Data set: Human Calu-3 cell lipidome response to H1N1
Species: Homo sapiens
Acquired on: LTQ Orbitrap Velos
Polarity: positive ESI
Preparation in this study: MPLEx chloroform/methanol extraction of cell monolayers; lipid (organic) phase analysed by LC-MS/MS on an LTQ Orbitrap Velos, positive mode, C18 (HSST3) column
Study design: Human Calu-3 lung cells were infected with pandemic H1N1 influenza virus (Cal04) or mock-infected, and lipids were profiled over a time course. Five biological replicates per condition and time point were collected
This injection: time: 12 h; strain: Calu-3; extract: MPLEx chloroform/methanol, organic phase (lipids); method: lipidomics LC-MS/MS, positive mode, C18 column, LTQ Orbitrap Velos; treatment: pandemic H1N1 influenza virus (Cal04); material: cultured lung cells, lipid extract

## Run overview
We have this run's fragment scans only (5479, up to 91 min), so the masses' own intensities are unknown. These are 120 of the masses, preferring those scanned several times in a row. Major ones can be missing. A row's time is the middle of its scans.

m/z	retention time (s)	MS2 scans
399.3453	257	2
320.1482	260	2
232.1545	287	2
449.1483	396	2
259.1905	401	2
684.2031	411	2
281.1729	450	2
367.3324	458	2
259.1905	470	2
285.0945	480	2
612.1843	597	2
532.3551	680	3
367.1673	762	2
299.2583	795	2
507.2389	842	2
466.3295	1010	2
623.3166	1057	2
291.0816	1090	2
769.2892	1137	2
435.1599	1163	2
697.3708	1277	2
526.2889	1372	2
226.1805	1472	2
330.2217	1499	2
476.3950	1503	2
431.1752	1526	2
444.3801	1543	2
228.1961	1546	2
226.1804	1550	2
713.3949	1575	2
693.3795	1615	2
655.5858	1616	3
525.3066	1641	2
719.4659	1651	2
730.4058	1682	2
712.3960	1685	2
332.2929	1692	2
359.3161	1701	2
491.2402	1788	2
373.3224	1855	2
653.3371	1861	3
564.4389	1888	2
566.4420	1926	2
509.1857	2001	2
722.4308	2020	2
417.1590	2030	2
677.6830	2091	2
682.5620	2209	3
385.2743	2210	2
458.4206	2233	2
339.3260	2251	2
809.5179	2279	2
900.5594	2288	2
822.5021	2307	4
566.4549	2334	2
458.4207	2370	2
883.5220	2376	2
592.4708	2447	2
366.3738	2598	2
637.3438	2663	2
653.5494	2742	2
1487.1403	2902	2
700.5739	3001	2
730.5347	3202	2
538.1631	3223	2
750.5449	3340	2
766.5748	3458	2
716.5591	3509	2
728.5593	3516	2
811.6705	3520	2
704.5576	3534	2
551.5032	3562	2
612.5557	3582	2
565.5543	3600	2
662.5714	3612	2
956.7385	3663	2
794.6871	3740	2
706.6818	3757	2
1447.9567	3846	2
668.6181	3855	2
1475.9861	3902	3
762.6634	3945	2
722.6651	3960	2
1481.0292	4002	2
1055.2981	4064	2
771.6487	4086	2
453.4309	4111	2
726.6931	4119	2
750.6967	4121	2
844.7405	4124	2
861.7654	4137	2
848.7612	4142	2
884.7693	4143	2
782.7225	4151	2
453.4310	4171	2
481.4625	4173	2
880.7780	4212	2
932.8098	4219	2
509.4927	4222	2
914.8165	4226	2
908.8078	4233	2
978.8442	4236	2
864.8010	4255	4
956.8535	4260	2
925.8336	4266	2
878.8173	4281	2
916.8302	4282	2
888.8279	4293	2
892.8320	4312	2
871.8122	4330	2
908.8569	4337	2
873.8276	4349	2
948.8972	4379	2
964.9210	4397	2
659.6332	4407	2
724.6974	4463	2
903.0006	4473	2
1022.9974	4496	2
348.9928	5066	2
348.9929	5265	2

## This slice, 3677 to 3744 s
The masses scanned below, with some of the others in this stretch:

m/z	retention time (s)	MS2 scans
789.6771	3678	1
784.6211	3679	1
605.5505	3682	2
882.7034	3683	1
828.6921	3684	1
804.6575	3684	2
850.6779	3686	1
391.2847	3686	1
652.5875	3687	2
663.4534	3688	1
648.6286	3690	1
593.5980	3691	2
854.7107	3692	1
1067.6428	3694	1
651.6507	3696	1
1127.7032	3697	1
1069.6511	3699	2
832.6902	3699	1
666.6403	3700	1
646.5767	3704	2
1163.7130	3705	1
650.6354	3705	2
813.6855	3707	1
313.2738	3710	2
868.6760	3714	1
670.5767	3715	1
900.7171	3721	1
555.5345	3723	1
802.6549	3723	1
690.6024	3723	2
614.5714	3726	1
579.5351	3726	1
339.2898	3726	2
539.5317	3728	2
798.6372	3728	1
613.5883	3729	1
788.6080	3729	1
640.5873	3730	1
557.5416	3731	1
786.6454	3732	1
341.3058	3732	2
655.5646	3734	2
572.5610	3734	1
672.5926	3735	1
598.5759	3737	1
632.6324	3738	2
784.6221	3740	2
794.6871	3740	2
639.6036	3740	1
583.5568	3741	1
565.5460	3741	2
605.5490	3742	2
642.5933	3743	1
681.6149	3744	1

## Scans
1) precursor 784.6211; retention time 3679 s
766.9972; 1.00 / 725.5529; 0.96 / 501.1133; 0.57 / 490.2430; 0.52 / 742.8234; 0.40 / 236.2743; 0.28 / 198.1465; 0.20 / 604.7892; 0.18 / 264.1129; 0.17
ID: Best ion formula, uncertain: C45H87NO7P+.

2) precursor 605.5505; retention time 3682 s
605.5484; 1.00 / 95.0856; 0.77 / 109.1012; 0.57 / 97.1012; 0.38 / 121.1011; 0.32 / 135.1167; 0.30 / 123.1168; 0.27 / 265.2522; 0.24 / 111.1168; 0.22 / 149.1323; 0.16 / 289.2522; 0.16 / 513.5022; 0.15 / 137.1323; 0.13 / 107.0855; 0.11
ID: Ion formula C39H73O4+; adduct and structure open. Class: Glycerolipids.
Peak assignments:
95.0856 C7H11+
97.1012 C7H13+
107.0855 C8H11+
109.1012 C8H13+
111.1168 C8H15+
121.1011 C9H13+
123.1168 C9H15+
135.1167 C10H15+
137.1323 C10H17+
149.1323 C11H17+
265.2522 C18H33O+
289.2522 C20H33O+
513.5022 C36H65O+ (loss of C3H8O3)
605.5484 C39H73O4+ (precursor)

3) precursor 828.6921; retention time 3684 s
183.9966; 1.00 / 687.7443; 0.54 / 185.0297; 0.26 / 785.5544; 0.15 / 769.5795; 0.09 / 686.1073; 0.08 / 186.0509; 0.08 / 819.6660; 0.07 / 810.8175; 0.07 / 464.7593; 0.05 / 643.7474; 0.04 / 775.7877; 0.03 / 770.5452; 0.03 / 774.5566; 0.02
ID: Best ion formula, uncertain: C48H94NO9+. Another ion of the same compound would help confirm this. Much of the strong signal is not assigned to this ion.

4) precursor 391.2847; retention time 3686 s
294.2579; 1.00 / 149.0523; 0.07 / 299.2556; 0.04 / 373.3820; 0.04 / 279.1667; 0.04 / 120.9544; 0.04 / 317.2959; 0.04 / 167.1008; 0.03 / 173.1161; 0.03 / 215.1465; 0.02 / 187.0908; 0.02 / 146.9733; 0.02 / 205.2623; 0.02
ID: Best ion formula, uncertain: C24H39O4+. This scan alone may not settle the call.

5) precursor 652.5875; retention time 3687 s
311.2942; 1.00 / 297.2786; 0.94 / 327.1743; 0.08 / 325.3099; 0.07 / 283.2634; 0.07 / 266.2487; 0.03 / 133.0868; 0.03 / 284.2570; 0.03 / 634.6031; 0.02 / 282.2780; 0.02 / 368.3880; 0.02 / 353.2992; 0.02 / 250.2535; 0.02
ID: Candidate ion formulas, none certain: C40H78NO5+, score 0.87. The first would be C40H74O5 as [M+NH4]+. Assuming C40H78NO5+: assigned ions: 325.3099 C21H41O2+, 311.2942 C20H39O2+, 297.2786 C19H37O2+, 283.2634 C18H35O2+.

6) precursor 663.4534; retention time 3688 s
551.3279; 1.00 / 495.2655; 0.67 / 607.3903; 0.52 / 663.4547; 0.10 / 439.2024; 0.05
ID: Likely Tris(2,4-di-tert-butylphenyl)phosphate, CC(C)(C)c1ccc(OP(=O)(Oc2ccc(C(C)(C)C)cc2C(C)(C)C)Oc2ccc(C(C)(C)C)cc2C(C)(C)C)c(C(C)(C)C)c1 (C42H63O4P, [M+H]+). Class: Organic phosphoric acids and derivatives.
Ranked candidates for C42H63O4P [M+H]+:
Tris(2,4-di-tert-butylphenyl)phosphate, CC(C)(C)c1ccc(OP(=O)(Oc2ccc(C(C)(C)C)cc2C(C)(C)C)Oc2ccc(C(C)(C)C)cc2C(C)(C)C)c(C(C)(C)C)c1: 80%
tris(3,5-ditert-butylphenyl) phosphate, CC(C)(C)c1cc(OP(=O)(Oc2cc(C(C)(C)C)cc(C(C)(C)C)c2)Oc2cc(C(C)(C)C)cc(C(C)(C)C)c2)cc(C(C)(C)C)c1: 4%
none of these: 16%
Peak assignments:
439.2024 C26H32O4P+
495.2655 C30H40O4P+
551.3279 C34H48O4P+
607.3903 C38H56O4P+ (loss of C4H8)
663.4547 C42H64O4P+ (precursor)

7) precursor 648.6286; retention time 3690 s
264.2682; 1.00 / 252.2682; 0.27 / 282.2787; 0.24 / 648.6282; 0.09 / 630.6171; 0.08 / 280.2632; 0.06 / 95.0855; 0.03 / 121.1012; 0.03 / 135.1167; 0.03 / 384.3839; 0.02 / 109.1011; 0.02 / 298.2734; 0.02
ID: Fragments are those of a ceramide. Mass fits Cer 18:1;O2/24:1, C42H81NO3, as [M+H]+. Double-bond positions are not determined.
Peak assignments:
252.2682 C17H34N+
264.2682 C18H34N+
280.2632 C18H34NO+
282.2787 C18H36NO+
630.6171 C42H80NO2+ (loss of H2O)
648.6282 C42H82NO3+ (precursor)

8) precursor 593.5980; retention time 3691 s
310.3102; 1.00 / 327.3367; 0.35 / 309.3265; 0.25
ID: Tentatively CCCCCCCCCCCCCCCCCC(=O)NCCNC(=O)CCCCCCCCCCCCCCCCC or a related isomer (C38H76N2O2, [M+H]+). Class: Fatty Acyls.
Ranked candidates for C38H76N2O2 [M+H]+:
CCCCCCCCCCCCCCCCCC(=O)NCCNC(=O)CCCCCCCCCCCCCCCCC: 48%
none of these: 52%
Peak assignments:
309.3265 C20H41N2+
310.3102 C20H40NO+
327.3367 C20H43N2O+

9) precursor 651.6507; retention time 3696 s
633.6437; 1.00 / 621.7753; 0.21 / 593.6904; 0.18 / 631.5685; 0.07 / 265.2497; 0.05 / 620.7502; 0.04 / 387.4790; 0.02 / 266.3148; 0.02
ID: Likely inorganic or metal-containing ion.

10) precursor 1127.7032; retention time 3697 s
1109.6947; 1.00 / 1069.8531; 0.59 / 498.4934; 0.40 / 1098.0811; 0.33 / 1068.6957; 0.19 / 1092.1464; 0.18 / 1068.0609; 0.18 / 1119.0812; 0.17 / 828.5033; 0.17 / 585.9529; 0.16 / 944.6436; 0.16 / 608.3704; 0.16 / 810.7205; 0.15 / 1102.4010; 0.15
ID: Best ion formula, uncertain: C52H95N12O15+.

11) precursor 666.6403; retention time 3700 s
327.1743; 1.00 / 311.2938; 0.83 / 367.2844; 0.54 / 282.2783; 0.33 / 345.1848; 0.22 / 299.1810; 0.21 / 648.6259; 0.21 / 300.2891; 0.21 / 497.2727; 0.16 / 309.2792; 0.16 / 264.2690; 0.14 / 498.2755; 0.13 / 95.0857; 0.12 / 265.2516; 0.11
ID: Best ion formula, uncertain: C42H84NO4+.

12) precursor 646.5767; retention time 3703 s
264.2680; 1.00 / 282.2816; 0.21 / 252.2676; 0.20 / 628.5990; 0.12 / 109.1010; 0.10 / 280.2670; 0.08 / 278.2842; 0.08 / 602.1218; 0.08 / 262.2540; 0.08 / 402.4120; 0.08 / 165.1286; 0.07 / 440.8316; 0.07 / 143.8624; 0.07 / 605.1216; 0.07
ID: Candidate ion formulas, none certain: C41H76NO4+, score 0.54. Assuming C41H76NO4+: assigned product ions: 278.2842 C19H36N+, 264.2680 C18H34N+, 262.2540 C18H32N+, 252.2676 C17H34N+, 109.1010 C8H13+.

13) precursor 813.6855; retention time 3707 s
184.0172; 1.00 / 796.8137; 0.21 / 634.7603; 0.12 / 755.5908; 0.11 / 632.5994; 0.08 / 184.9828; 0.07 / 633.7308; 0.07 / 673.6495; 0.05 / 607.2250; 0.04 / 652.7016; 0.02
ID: Best ion formula, uncertain: C47H94N2O6P+. This scan alone may not settle the call.

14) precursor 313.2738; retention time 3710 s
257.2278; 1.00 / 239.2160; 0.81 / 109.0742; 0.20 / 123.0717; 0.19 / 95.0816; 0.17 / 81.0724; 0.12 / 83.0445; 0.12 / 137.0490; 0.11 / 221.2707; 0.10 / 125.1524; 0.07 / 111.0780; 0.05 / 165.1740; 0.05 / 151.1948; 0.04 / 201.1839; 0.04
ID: Best ion formula, uncertain: C19H37O3+.

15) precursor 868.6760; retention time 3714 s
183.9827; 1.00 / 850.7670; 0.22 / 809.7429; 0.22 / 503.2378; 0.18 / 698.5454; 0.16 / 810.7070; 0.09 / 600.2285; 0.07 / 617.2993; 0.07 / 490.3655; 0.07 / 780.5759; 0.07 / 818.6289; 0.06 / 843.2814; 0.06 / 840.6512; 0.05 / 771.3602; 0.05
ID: Best ion formula, uncertain: C50H95NO8P+. This scan alone may not settle the call.

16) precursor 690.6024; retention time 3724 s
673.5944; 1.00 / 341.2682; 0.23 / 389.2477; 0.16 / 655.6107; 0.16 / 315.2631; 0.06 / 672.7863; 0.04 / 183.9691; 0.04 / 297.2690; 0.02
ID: Ion formula C43H80NO5+; adduct and structure open. This scan alone may not settle the call.

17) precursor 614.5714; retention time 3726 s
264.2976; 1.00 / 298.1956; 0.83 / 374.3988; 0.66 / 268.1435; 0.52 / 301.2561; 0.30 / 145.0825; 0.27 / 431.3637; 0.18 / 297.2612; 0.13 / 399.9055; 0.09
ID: Best ion formula, uncertain: C37H76NO5+. This scan alone may not settle the call.

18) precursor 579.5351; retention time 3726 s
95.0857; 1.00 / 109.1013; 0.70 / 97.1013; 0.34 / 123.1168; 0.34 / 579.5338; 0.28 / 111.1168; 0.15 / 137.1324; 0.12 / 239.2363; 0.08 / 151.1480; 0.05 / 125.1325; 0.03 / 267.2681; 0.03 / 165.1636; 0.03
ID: Ion formula C37H71O4+; adduct and structure open. Class: Glycerolipids.
Peak assignments:
95.0857 C7H11+
97.1013 C7H13+
109.1013 C8H13+
111.1168 C8H15+
123.1168 C9H15+
137.1324 C10H17+
151.1480 C11H19+
239.2363 C16H31O+
579.5338 C37H71O4+ (precursor)

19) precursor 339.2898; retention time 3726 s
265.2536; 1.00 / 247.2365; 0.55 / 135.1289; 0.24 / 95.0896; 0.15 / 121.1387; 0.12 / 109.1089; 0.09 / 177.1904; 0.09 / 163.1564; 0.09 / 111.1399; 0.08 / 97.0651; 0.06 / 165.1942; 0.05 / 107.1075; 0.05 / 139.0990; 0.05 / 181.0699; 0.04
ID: C21H39O3+; most likely C21H38O3 as [M+H]+. No structure assigned.

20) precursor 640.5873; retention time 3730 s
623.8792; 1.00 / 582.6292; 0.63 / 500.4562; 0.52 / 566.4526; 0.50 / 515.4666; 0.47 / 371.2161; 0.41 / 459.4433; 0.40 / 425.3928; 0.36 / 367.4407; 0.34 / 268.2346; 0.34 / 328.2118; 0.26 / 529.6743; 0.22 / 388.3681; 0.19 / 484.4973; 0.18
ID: Best ion formula, uncertain: C39H78NO5+.

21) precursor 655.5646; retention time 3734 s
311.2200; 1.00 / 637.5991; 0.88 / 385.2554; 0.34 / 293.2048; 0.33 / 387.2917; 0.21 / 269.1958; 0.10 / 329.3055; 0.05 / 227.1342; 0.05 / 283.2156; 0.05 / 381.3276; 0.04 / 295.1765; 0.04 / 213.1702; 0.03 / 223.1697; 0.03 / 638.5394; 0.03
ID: Ion formula C43H75O4+; adduct and structure open. This scan alone may not settle the call. Much of the strong signal is not assigned to this ion.

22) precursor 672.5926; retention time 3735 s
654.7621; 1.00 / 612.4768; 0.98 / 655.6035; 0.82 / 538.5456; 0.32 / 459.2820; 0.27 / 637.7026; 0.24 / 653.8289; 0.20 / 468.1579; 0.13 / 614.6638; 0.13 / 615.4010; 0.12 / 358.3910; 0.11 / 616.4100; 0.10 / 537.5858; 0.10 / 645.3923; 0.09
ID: Best ion formula, uncertain: C43H78NO4+. This scan alone may not settle the call.

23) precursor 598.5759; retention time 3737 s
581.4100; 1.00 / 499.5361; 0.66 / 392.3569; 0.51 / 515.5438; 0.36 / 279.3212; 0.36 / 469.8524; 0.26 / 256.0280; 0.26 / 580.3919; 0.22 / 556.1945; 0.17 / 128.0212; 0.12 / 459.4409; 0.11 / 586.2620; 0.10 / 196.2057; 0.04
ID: Best ion formula, uncertain: C37H76NO4+. This scan alone may not settle the call.

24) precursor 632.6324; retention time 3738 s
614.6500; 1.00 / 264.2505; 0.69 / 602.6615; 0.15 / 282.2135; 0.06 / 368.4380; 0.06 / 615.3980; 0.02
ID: Ion formula C42H82NO2+; adduct and structure open. This scan alone may not settle the call. Much of the strong signal is not assigned to this ion.

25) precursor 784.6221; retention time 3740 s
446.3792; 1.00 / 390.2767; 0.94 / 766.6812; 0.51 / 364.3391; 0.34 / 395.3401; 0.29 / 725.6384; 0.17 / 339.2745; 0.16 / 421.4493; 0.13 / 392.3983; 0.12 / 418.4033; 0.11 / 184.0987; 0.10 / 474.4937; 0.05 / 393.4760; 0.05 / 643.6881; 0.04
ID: Best ion formula, uncertain: C45H87NO7P+.

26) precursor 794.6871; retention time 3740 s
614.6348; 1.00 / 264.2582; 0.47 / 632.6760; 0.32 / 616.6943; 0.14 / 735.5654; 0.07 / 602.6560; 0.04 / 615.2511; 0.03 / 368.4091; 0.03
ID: C48H92NO7+; most likely C48H93NO8 as [M+H-H2O]+. No structure assigned. Class: Sphingolipids. This scan alone may not settle the call.

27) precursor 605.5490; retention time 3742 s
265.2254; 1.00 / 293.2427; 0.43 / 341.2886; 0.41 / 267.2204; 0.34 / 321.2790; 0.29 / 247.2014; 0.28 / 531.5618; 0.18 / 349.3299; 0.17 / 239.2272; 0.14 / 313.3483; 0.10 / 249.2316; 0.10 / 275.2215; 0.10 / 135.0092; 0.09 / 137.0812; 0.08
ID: Ion formula C39H73O4+; adduct and structure open. This scan alone may not settle the call.

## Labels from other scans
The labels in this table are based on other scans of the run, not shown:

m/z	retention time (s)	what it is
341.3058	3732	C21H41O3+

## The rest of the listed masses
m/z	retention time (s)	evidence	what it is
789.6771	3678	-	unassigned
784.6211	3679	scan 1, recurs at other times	tentatively C45H87NO7P+ (perhaps background, or a peak's tail)
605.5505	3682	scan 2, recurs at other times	C39H73O4+ (perhaps background, or a peak's tail)
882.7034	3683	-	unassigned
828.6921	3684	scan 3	tentatively C48H94NO9+ (the spectrum may be mixed)
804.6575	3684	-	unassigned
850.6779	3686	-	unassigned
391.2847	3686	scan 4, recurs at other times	tentatively C24H39O4+ (perhaps background, or a peak's tail)
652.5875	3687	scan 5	unassigned
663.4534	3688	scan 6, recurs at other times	likely Tris(2,4-di-tert-butylphenyl)phosphate, C42H63O4P [M+H]+, usually a lab contaminant (perhaps background, or a peak's tail)
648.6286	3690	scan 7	Cer 18:1;O2/24:1, C42H81NO3 [M+H]+
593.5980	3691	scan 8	tentatively CCCCCCCCCCCCCCCCCC(=O)NCCNC(=O)CCCCCCCCCCCCCCCCC or an isomer, C38H76N2O2 [M+H]+, usually a lab contaminant
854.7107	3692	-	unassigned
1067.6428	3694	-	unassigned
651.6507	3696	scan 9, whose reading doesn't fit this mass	unassigned
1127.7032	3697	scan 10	tentatively C52H95N12O15+
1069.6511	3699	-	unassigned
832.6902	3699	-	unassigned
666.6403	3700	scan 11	tentatively C42H84NO4+
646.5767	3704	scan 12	unassigned
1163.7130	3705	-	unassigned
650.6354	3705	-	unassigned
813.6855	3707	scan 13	tentatively C47H94N2O6P+
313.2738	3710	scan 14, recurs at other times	tentatively C19H37O3+ (perhaps background, or a peak's tail)
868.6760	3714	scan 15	tentatively C50H95NO8P+
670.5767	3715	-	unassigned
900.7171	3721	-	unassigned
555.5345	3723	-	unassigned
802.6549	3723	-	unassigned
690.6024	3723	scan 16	probably C43H80NO5+
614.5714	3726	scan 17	tentatively C37H76NO5+
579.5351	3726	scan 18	C37H71O4+
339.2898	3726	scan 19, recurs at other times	probably C21H38O3 [M+H]+ (perhaps background, or a peak's tail)
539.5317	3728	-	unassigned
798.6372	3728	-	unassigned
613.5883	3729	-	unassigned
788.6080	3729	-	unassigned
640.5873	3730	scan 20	tentatively C39H78NO5+
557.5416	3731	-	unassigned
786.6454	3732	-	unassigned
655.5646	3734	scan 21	probably C43H75O4+ (the spectrum may be mixed)
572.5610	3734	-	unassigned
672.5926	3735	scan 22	tentatively C43H78NO4+
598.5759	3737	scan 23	tentatively C37H76NO4+
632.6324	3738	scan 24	probably C42H82NO2+ (the spectrum may be mixed)
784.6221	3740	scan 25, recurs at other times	tentatively C45H87NO7P+ (perhaps background, or a peak's tail)
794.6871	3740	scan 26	probably C48H93NO8 [M+H-H2O]+
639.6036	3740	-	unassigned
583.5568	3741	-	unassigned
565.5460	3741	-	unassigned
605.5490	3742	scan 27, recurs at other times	probably C39H73O4+ (perhaps background, or a peak's tail)
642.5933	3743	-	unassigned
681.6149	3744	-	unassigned